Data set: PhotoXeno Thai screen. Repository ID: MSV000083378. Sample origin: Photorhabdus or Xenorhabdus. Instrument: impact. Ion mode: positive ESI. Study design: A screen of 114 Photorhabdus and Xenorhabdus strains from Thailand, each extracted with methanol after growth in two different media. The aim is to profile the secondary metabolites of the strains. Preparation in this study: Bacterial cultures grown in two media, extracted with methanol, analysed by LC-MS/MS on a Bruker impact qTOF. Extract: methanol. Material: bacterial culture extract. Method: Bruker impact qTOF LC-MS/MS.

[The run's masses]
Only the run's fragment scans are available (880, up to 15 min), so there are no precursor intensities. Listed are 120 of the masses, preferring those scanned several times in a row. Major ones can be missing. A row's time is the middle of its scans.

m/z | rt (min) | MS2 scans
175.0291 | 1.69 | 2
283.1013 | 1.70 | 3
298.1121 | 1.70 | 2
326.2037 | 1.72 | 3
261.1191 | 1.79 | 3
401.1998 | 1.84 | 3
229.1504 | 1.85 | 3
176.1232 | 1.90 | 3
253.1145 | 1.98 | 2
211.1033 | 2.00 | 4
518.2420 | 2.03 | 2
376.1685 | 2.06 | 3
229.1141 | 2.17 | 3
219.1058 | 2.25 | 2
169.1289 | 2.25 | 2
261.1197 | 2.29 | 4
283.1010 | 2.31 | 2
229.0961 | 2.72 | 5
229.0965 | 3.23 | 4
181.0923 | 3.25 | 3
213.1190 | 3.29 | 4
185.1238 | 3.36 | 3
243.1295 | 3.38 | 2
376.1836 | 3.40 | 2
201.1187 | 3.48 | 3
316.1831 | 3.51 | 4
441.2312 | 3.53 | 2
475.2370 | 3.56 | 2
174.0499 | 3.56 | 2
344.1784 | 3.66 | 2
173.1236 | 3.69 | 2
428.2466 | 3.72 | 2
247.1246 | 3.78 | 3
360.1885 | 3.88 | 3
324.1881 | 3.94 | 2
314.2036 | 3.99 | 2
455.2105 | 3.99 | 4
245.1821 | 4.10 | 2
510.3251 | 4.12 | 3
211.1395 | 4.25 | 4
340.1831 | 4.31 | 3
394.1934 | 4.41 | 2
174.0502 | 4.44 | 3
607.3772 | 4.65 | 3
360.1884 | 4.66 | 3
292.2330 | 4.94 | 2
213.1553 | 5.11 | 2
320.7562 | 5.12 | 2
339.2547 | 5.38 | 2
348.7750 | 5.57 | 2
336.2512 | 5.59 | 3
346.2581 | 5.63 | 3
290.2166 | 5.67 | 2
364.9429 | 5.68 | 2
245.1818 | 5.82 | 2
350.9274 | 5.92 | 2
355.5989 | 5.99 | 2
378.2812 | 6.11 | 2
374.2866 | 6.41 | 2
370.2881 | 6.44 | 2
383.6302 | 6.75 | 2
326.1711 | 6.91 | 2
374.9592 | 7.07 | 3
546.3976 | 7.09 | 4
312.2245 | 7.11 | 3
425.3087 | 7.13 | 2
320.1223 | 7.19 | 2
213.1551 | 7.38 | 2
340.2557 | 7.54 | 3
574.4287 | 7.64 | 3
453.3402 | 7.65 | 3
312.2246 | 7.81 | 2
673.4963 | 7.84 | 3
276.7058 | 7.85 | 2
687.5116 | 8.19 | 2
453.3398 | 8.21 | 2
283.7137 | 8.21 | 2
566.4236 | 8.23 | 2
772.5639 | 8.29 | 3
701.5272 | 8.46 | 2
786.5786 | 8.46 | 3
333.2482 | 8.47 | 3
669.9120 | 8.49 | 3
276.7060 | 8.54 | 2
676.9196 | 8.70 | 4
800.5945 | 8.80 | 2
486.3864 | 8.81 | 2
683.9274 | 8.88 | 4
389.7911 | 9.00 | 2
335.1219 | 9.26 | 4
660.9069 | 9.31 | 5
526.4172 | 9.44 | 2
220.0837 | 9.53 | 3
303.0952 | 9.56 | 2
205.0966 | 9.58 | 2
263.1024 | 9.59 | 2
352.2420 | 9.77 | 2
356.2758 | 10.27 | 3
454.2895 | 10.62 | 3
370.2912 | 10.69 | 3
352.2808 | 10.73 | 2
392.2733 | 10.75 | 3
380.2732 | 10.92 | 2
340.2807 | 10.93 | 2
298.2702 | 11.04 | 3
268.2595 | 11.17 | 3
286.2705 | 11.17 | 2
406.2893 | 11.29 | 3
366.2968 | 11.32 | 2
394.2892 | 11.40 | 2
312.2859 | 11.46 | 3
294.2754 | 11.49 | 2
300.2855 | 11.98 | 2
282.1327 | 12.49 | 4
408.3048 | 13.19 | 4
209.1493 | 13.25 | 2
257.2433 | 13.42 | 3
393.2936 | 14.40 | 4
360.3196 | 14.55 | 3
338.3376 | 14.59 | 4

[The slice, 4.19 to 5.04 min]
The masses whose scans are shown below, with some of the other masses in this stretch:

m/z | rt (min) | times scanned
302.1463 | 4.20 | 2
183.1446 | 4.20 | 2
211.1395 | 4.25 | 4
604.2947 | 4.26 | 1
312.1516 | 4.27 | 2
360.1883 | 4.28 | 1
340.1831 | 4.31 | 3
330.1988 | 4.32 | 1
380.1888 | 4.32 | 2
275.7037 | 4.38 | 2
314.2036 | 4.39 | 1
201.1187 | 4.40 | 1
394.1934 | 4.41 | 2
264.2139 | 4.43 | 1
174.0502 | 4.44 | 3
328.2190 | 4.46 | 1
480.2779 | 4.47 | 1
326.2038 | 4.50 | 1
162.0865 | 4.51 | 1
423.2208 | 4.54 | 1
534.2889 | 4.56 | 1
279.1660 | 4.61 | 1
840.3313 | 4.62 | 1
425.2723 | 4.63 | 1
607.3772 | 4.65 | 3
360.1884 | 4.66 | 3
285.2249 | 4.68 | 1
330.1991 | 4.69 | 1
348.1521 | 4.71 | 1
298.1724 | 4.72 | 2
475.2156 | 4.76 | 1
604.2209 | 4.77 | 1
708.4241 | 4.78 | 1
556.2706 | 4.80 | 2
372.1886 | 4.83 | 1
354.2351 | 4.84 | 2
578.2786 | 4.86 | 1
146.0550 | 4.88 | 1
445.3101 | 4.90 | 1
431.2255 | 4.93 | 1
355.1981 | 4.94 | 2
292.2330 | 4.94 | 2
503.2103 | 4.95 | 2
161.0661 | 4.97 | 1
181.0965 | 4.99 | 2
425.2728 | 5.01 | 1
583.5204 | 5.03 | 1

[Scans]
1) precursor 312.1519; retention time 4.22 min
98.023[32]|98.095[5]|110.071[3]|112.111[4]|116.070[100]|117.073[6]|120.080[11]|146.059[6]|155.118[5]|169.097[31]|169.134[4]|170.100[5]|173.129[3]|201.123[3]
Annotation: Ion C14H22N3O5+, likely [M+H]+ of C14H21N3O5; structure open. Confidence 0.74. Likely class: Carboxylic acids and derivatives.
Fragment ions:
- 169.097 = C8H13N2O2+
- 155.118 = C8H15N2O+
- 146.059 = C9H8NO+
- 120.080 = C8H10N+
- 116.070 = C5H10NO2+
- 98.095 = C6H12N+
- 98.023 = C4H4NO2+

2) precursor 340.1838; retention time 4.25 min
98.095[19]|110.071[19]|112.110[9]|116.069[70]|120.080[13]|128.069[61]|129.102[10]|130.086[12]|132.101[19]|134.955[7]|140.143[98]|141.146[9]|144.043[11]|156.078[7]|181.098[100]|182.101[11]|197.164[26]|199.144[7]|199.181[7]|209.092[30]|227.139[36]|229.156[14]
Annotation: Low-mass fragments fit 140.143 C9H18N+, 116.069 C5H10NO2+, 112.110 C7H14N+, 98.095 C6H12N+. Formula candidates: C16H26N3O5+ 0.18. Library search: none.

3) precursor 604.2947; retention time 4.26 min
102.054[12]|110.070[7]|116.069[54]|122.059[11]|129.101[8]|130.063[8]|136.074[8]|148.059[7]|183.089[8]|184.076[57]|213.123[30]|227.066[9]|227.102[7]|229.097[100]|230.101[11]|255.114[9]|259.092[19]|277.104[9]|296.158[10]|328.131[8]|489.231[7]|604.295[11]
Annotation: Low-mass fragments fit 116.069 C5H10NO2+, 102.054 C4H8NO2+. No formula scored well. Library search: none.

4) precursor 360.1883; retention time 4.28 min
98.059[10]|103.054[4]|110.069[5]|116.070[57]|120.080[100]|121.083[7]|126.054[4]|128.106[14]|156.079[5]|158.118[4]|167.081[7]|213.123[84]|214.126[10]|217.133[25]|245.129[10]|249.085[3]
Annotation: Likely Phe-Pro-Pro, NC(Cc1ccccc1)C(=O)N1CCCC1C(=O)N1CCCC1C(=O)O or a close isomer (C19H25N3O4, [M+H]+). Confidence 0.74. Likely class: Polypeptides.
Fragment ions:
- 245.129 = C14H17N2O2+
- 217.133 = C13H17N2O+
- 213.123 = C10H17N2O3+
- 167.081 = C8H11N2O2+
- 156.079 = C11H10N+
- 128.106 = C7H14NO+
- 120.080 = C8H10N+
- 116.070 = C5H10NO2+
- 110.069 = C5H8N3+
- 103.054 = C8H7+
- 98.059 = C5H8NO+

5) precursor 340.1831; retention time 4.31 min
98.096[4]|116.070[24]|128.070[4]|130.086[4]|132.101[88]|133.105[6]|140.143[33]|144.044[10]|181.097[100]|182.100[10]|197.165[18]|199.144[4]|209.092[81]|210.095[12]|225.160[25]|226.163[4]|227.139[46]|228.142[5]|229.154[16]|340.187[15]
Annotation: Best ion formula, uncertain: C16H26N3O5+. This scan alone may not settle the call. Confidence 0.68.
Fragment ions:
- 340.187 = precursor
- 229.154 = C11H21N2O3+
- 227.139 = C11H19N2O3+
- 225.160 = C12H21N2O2+
- 209.092 = C10H13N2O3+
- 197.165 = C11H21N2O+
- 181.097 = C9H13N2O2+
- 144.044 = C9H6NO+
- 140.143 = C9H18N+
- 132.101 = C6H14NO2+
- 130.086 = C6H12NO2+
- 116.070 = C5H10NO2+

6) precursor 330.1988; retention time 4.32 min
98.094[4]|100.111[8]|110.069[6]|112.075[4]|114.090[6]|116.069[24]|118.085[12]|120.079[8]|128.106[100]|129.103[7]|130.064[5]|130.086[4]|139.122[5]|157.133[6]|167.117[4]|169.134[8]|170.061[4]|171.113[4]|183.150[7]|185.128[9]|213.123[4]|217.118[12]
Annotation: Best ion formula, uncertain: C15H28N3O5+. Confidence 0.56.
Fragment ions:
- 217.118 = C9H17N2O4+
- 213.123 = C10H17N2O3+
- 185.128 = C9H17N2O2+
- 183.150 = C10H19N2O+
- 171.113 = C8H15N2O2+
- 170.061 = C11H8NO+
- 169.134 = C9H17N2O+
- 167.117 = C9H15N2O+
- 157.133 = C8H17N2O+
- 139.122 = C8H15N2+
- 130.086 = C6H12NO2+
- 130.064 = C9H8N+
- 128.106 = C7H14NO+
- 120.079 = C8H10N+
- 118.085 = C5H12NO2+
- 116.069 = C5H10NO2+
- 114.090 = C6H12NO+
- 112.075 = C6H10NO+
- 110.069 = C5H8N3+
- 100.111 = C6H14N+
- 98.094 = C6H12N+

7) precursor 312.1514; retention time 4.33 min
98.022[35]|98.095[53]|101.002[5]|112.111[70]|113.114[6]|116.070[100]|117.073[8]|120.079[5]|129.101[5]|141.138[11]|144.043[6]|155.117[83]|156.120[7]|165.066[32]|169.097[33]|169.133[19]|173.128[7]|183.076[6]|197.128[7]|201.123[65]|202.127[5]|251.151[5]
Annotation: Best ion formula, uncertain: C14H22N3O5+. This scan alone may not settle the call. Confidence 0.74.
Fragment ions:
- 201.123 = C9H17N2O3+
- 197.128 = C10H17N2O2+
- 183.076 = C8H11N2O3+
- 173.128 = C8H17N2O2+
- 169.133 = C9H17N2O+
- 169.097 = C8H13N2O2+
- 165.066 = C8H9N2O2+
- 155.117 = C8H15N2O+
- 144.043 = C9H6NO+
- 141.138 = C8H17N2+
- 120.079 = C8H10N+
- 116.070 = C5H10NO2+
- 112.111 = C7H14N+
- 98.095 = C6H12N+
- 98.022 = C4H4NO2+

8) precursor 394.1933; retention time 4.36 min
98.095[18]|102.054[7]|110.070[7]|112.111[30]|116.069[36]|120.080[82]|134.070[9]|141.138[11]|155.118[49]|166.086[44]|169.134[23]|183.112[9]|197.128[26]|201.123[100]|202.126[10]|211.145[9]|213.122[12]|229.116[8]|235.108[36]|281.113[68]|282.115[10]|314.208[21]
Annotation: Best ion formula, uncertain: C19H28N3O6+. Confidence 0.54.
Fragment ions:
- 229.116 = C10H17N2O4+
- 213.122 = C10H17N2O3+
- 201.123 = C9H17N2O3+
- 197.128 = C10H17N2O2+
- 183.112 = C9H15N2O2+
- 169.134 = C9H17N2O+
- 166.086 = C9H12NO2+
- 155.118 = C8H15N2O+
- 141.138 = C8H17N2+
- 134.070 = C7H8N3+
- 120.080 = C8H10N+
- 116.069 = C5H10NO2+
- 112.111 = C7H14N+
- 110.070 = C5H8N3+
- 102.054 = C4H8NO2+
- 98.095 = C6H12N+

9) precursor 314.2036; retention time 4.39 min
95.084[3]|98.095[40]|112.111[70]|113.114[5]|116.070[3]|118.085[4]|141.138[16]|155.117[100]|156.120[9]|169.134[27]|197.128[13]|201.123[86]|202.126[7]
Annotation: Ion C15H28N3O4+, likely [M+H]+ of C15H27N3O4; structure open. Confidence 0.72. Likely class: Carboxylic acids and derivatives.
Fragment ions:
- 201.123 = C9H17N2O3+
- 197.128 = C10H17N2O2+
- 169.134 = C9H17N2O+
- 155.117 = C8H15N2O+
- 141.138 = C8H17N2+
- 118.085 = C5H12NO2+
- 112.111 = C7H14N+
- 98.095 = C6H12N+

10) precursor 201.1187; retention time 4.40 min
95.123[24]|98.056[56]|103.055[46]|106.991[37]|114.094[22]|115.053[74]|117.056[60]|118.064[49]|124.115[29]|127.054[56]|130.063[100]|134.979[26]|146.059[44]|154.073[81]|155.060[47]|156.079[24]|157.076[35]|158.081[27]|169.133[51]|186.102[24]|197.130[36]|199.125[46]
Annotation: No formula scored well. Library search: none.

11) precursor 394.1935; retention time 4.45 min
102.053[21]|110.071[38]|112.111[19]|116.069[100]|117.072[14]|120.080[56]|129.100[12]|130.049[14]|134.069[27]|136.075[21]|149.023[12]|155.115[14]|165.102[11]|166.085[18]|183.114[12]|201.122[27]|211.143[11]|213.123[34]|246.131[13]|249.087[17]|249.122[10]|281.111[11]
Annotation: Ion C19H28N3O6+, likely [M+H]+ of C19H27N3O6; structure open. This scan alone may not settle the call. Confidence 0.70.
Fragment ions:
- 281.111 = C13H17N2O5+
- 249.122 = C13H17N2O3+
- 246.131 = C11H20NO5+
- 213.123 = C10H17N2O3+
- 211.143 = C11H19N2O2+
- 201.122 = C9H17N2O3+
- 183.114 = C14H15+
- 166.085 = C9H12NO2+
- 165.102 = C9H13N2O+
- 155.115 = C8H15N2O+
- 149.023 = C8H5O3+
- 136.075 = C8H10NO+
- 130.049 = C5H8NO3+
- 120.080 = C8H10N+
- 116.069 = C5H10NO2+
- 112.111 = C7H14N+
- 110.071 = C5H8N3+
- 102.053 = C4H8NO2+

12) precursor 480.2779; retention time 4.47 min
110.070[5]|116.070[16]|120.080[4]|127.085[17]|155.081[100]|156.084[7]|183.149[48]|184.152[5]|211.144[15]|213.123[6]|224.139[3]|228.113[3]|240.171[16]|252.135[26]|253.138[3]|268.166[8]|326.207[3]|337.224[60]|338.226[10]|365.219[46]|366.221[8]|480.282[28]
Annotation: Tentatively CCC(C)C(NC(=O)C1CCCN1C(=O)CNC(=O)C1CCCN1)C(=O)N1CCCC1C(=O)O or a related isomer (C23H37N5O6, [M+H]+). Confidence 0.56. Likely class: Polypeptides.
Fragment ions:
- 480.282 = precursor
- 365.219 = C18H29N4O4+
- 213.123 = C10H17N2O3+
- 211.144 = C11H19N2O2+
- 183.149 = C10H19N2O+
- 155.081 = C7H11N2O2+
- 127.085 = C6H11N2O+
- 116.070 = C5H10NO2+
- 110.070 = C5H8N3+

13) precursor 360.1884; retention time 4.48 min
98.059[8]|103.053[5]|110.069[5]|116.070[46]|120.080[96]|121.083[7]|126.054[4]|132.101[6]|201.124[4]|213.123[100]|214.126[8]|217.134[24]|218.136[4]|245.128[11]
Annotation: Likely Phe-Pro-Pro, NC(Cc1ccccc1)C(=O)N1CCCC1C(=O)N1CCCC1C(=O)O or a close isomer (C19H25N3O4, [M+H]+). Confidence 0.76. Likely class: Polypeptides.
Fragment ions:
- 245.128 = C14H17N2O2+
- 217.134 = C13H17N2O+
- 213.123 = C10H17N2O3+
- 132.101 = C6H14NO2+
- 120.080 = C8H10N+
- 116.070 = C5H10NO2+
- 110.069 = C5H8N3+
- 103.053 = C8H7+
- 98.059 = C5H8NO+

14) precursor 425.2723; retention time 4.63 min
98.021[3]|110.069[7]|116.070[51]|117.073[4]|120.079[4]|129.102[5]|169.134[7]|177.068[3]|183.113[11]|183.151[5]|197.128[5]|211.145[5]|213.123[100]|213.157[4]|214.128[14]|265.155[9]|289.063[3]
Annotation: Ion C21H37N4O5+, likely [M+H]+ of C21H36N4O5; structure open. Confidence 0.78.
Ranked candidates for C21H36N4O5 [M+H]+:
- CC(C)CC(N)C(=O)NC(C(=O)N1CCCC1C(=O)N1CCCC1C(=O)O)C(C)C, p=16%
- CC(C)CC(NC(=O)C(N)C(C)C)C(=O)N1CCCC1C(=O)N1CCCC1C(=O)O (in silico), p=5%
- not listed, p=79%
Fragment ions:
- 213.123 = C10H17N2O3+
- 197.128 = C10H17N2O2+
- 183.113 = C9H15N2O2+
- 169.134 = C9H17N2O+
- 120.079 = C8H10N+
- 116.070 = C5H10NO2+
- 110.069 = C5H8N3+

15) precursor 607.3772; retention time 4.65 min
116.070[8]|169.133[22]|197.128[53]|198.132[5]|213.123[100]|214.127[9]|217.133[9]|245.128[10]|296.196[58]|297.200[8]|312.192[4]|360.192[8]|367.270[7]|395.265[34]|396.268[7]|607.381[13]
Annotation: Tentatively CC(C)C(NC(=O)C1CCCN1)C(=O)NC(C(=O)NC(C(=O)N1CCCC1C(=O)N1CCCC1C(=O)O)C(C)C)C(C)C or a related isomer (C30H50N6O7, [M+H]+). Confidence 0.64.
Fragment ions:
- 607.381 = precursor
- 360.192 = C19H26N3O4+
- 217.133 = C13H17N2O+
- 213.123 = C10H17N2O3+
- 197.128 = C10H17N2O2+
- 169.133 = C9H17N2O+
- 116.070 = C5H10NO2+

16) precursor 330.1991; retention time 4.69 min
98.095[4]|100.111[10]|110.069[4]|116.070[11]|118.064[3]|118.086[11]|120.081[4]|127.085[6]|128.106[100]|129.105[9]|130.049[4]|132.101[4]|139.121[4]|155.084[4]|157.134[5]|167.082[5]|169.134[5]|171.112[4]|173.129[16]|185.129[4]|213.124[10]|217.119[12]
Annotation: Best ion formula, uncertain: C15H28N3O5+. Confidence 0.56.
Fragment ions:
- 173.129 = C8H17N2O2+
- 171.112 = C8H15N2O2+
- 169.134 = C9H17N2O+
- 167.082 = C8H11N2O2+
- 157.134 = C8H17N2O+
- 130.049 = C5H8NO3+
- 128.106 = C7H14NO+
- 127.085 = C6H11N2O+
- 120.081 = C8H10N+
- 118.086 = C5H12NO2+
- 116.070 = C5H10NO2+
- 100.111 = C6H14N+

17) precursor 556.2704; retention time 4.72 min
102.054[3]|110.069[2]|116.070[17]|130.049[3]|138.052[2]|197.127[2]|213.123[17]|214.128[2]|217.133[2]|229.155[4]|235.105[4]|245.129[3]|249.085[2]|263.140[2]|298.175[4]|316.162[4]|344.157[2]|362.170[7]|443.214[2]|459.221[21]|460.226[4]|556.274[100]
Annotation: Ion C26H39N5NaO7+, likely [M+Na]+ of C26H39N5O7; structure open. Confidence 0.78.
Fragment ions:
- 556.274 = precursor
- 217.133 = C13H17N2O+
- 130.049 = C5H8NO3+
- 116.070 = C5H10NO2+
- 110.069 = C3H9N3Na+
- 102.054 = C4H8NO2+

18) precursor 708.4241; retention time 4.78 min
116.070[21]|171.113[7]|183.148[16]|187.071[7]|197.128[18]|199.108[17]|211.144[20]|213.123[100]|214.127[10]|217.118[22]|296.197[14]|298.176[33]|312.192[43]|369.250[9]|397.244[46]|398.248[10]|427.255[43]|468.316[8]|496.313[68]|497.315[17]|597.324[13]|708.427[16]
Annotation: Likely CC(C)C(NC(=O)C(NC(=O)C1CCCN1C(=O)C(N)C(C)O)C(C)C)C(=O)NC(C(=O)N1CCCC1C(=O)N1CCCC1C(=O)O)C(C)C or a close isomer (C34H57N7O9, [M+H]+). Confidence 0.71. Likely class: Polypeptides.
Fragment ions:
- 708.427 = precursor
- 213.123 = C10H17N2O3+
- 211.144 = C11H19N2O2+
- 199.108 = C9H15N2O3+
- 197.128 = C10H17N2O2+
- 183.148 = C10H19N2O+
- 171.113 = C8H15N2O2+
- 116.070 = C5H10NO2+

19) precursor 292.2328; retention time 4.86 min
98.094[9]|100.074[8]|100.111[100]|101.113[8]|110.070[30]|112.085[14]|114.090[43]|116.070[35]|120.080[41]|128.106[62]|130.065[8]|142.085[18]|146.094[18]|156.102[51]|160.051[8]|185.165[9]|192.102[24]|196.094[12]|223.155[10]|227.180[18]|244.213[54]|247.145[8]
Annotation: Low-mass fragments fit 100.111 C6H14N+. No formula scored well. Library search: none.

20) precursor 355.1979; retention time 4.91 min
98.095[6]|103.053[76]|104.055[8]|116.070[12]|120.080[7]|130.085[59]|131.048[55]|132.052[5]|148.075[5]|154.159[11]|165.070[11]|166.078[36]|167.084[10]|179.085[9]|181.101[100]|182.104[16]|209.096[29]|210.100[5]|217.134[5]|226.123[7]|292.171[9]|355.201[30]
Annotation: Best ion formula, uncertain: C21H27N2O3+. Confidence 0.79.
Fragment ions:
- 355.201 = precursor
- 292.171 = C20H22NO+ (CH5NO2 lost)
- 226.123 = C15H16NO+
- 217.134 = C13H17N2O+
- 209.096 = C15H13O+
- 181.101 = C14H13+
- 179.085 = C14H11+
- 165.070 = C13H9+
- 154.159 = C10H20N+
- 148.075 = C9H10NO+
- 131.048 = C9H7O+
- 130.085 = C6H12NO2+
- 120.080 = C8H10N+
- 116.070 = C5H10NO2+
- 103.053 = C8H7+
- 98.095 = C6H12N+

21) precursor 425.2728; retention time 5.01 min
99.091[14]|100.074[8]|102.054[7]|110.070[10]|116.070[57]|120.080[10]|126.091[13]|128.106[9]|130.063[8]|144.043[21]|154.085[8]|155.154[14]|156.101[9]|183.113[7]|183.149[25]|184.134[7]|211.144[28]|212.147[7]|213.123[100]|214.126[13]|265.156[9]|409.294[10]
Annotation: Best ion formula, uncertain: C21H37N4O5+. This scan alone may not settle the call. Confidence 0.70.
Fragment ions:
- 213.123 = C10H17N2O3+
- 211.144 = C11H19N2O2+
- 184.134 = C10H18NO2+
- 183.149 = C10H19N2O+
- 183.113 = C9H15N2O2+
- 156.101 = C8H14NO2+
- 155.154 = C9H19N2+
- 154.085 = C8H12NO2+
- 144.043 = C9H6NO+
- 130.063 = C9H8N+
- 128.106 = C7H14NO+
- 126.091 = C7H12NO+
- 120.080 = C8H10N+
- 116.070 = C5H10NO2+
- 110.070 = C5H8N3+
- 102.054 = C4H8NO2+
- 100.074 = C5H10NO+
- 99.091 = C5H11N2+

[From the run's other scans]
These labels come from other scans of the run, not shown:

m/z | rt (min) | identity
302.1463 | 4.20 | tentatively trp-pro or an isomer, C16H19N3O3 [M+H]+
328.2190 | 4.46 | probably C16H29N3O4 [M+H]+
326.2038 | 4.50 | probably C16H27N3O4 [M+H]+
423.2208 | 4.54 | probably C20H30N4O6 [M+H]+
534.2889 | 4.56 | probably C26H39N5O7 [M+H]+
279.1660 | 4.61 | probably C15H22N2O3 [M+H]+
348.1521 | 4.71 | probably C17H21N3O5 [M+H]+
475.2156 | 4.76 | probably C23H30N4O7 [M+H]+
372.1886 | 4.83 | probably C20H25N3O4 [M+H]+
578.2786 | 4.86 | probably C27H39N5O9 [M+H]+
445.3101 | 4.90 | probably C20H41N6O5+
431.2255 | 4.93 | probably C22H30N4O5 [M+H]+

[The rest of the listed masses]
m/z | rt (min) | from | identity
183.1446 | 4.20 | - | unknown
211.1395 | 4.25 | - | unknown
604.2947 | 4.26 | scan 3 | unknown
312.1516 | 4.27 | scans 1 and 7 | probably C14H21N3O5 [M+H]+
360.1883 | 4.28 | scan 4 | likely Phe-Pro-Pro or an isomer, C19H25N3O4 [M+H]+
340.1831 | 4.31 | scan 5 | tentatively C16H26N3O5+
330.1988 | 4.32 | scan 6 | tentatively C15H28N3O5+
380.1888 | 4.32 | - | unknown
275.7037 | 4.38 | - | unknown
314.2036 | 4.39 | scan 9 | probably C15H27N3O4 [M+H]+
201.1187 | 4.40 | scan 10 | unknown
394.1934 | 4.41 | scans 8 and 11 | probably C19H27N3O6 [M+H]+
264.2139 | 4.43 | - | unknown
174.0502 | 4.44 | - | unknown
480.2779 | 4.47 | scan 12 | tentatively CCC(C)C(NC(=O)C1CCCN1C(=O)CNC(=O)C1CCCN1)C(=O)N1CCCC1C(=O)O or an isomer, C23H37N5O6 [M+H]+
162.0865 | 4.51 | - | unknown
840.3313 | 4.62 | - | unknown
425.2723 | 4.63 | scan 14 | probably C21H36N4O5 [M+H]+
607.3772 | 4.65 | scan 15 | tentatively CC(C)C(NC(=O)C1CCCN1)C(=O)NC(C(=O)NC(C(=O)N1CCCC1C(=O)N1CCCC1C(=O)O)C(C)C)C(C)C or an isomer, C30H50N6O7 [M+H]+
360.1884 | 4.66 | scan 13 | likely Phe-Pro-Pro or an isomer, C19H25N3O4 [M+H]+
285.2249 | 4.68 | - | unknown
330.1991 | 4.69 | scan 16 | tentatively C15H28N3O5+
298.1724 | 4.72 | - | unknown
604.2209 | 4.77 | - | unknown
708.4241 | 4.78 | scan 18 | likely CC(C)C(NC(=O)C(NC(=O)C1CCCN1C(=O)C(N)C(C)O)C(C)C)C(=O)NC(C(=O)N1CCCC1C(=O)N1CCCC1C(=O)O)C(C)C or an isomer, C34H57N7O9 [M+H]+
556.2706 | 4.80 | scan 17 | probably C26H39N5O7 [M+Na]+
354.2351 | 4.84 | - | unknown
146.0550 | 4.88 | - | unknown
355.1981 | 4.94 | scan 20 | tentatively C21H27N2O3+
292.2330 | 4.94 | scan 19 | unknown
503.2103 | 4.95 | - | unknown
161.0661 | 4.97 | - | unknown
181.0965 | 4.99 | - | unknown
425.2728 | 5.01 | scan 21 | tentatively C21H37N4O5+
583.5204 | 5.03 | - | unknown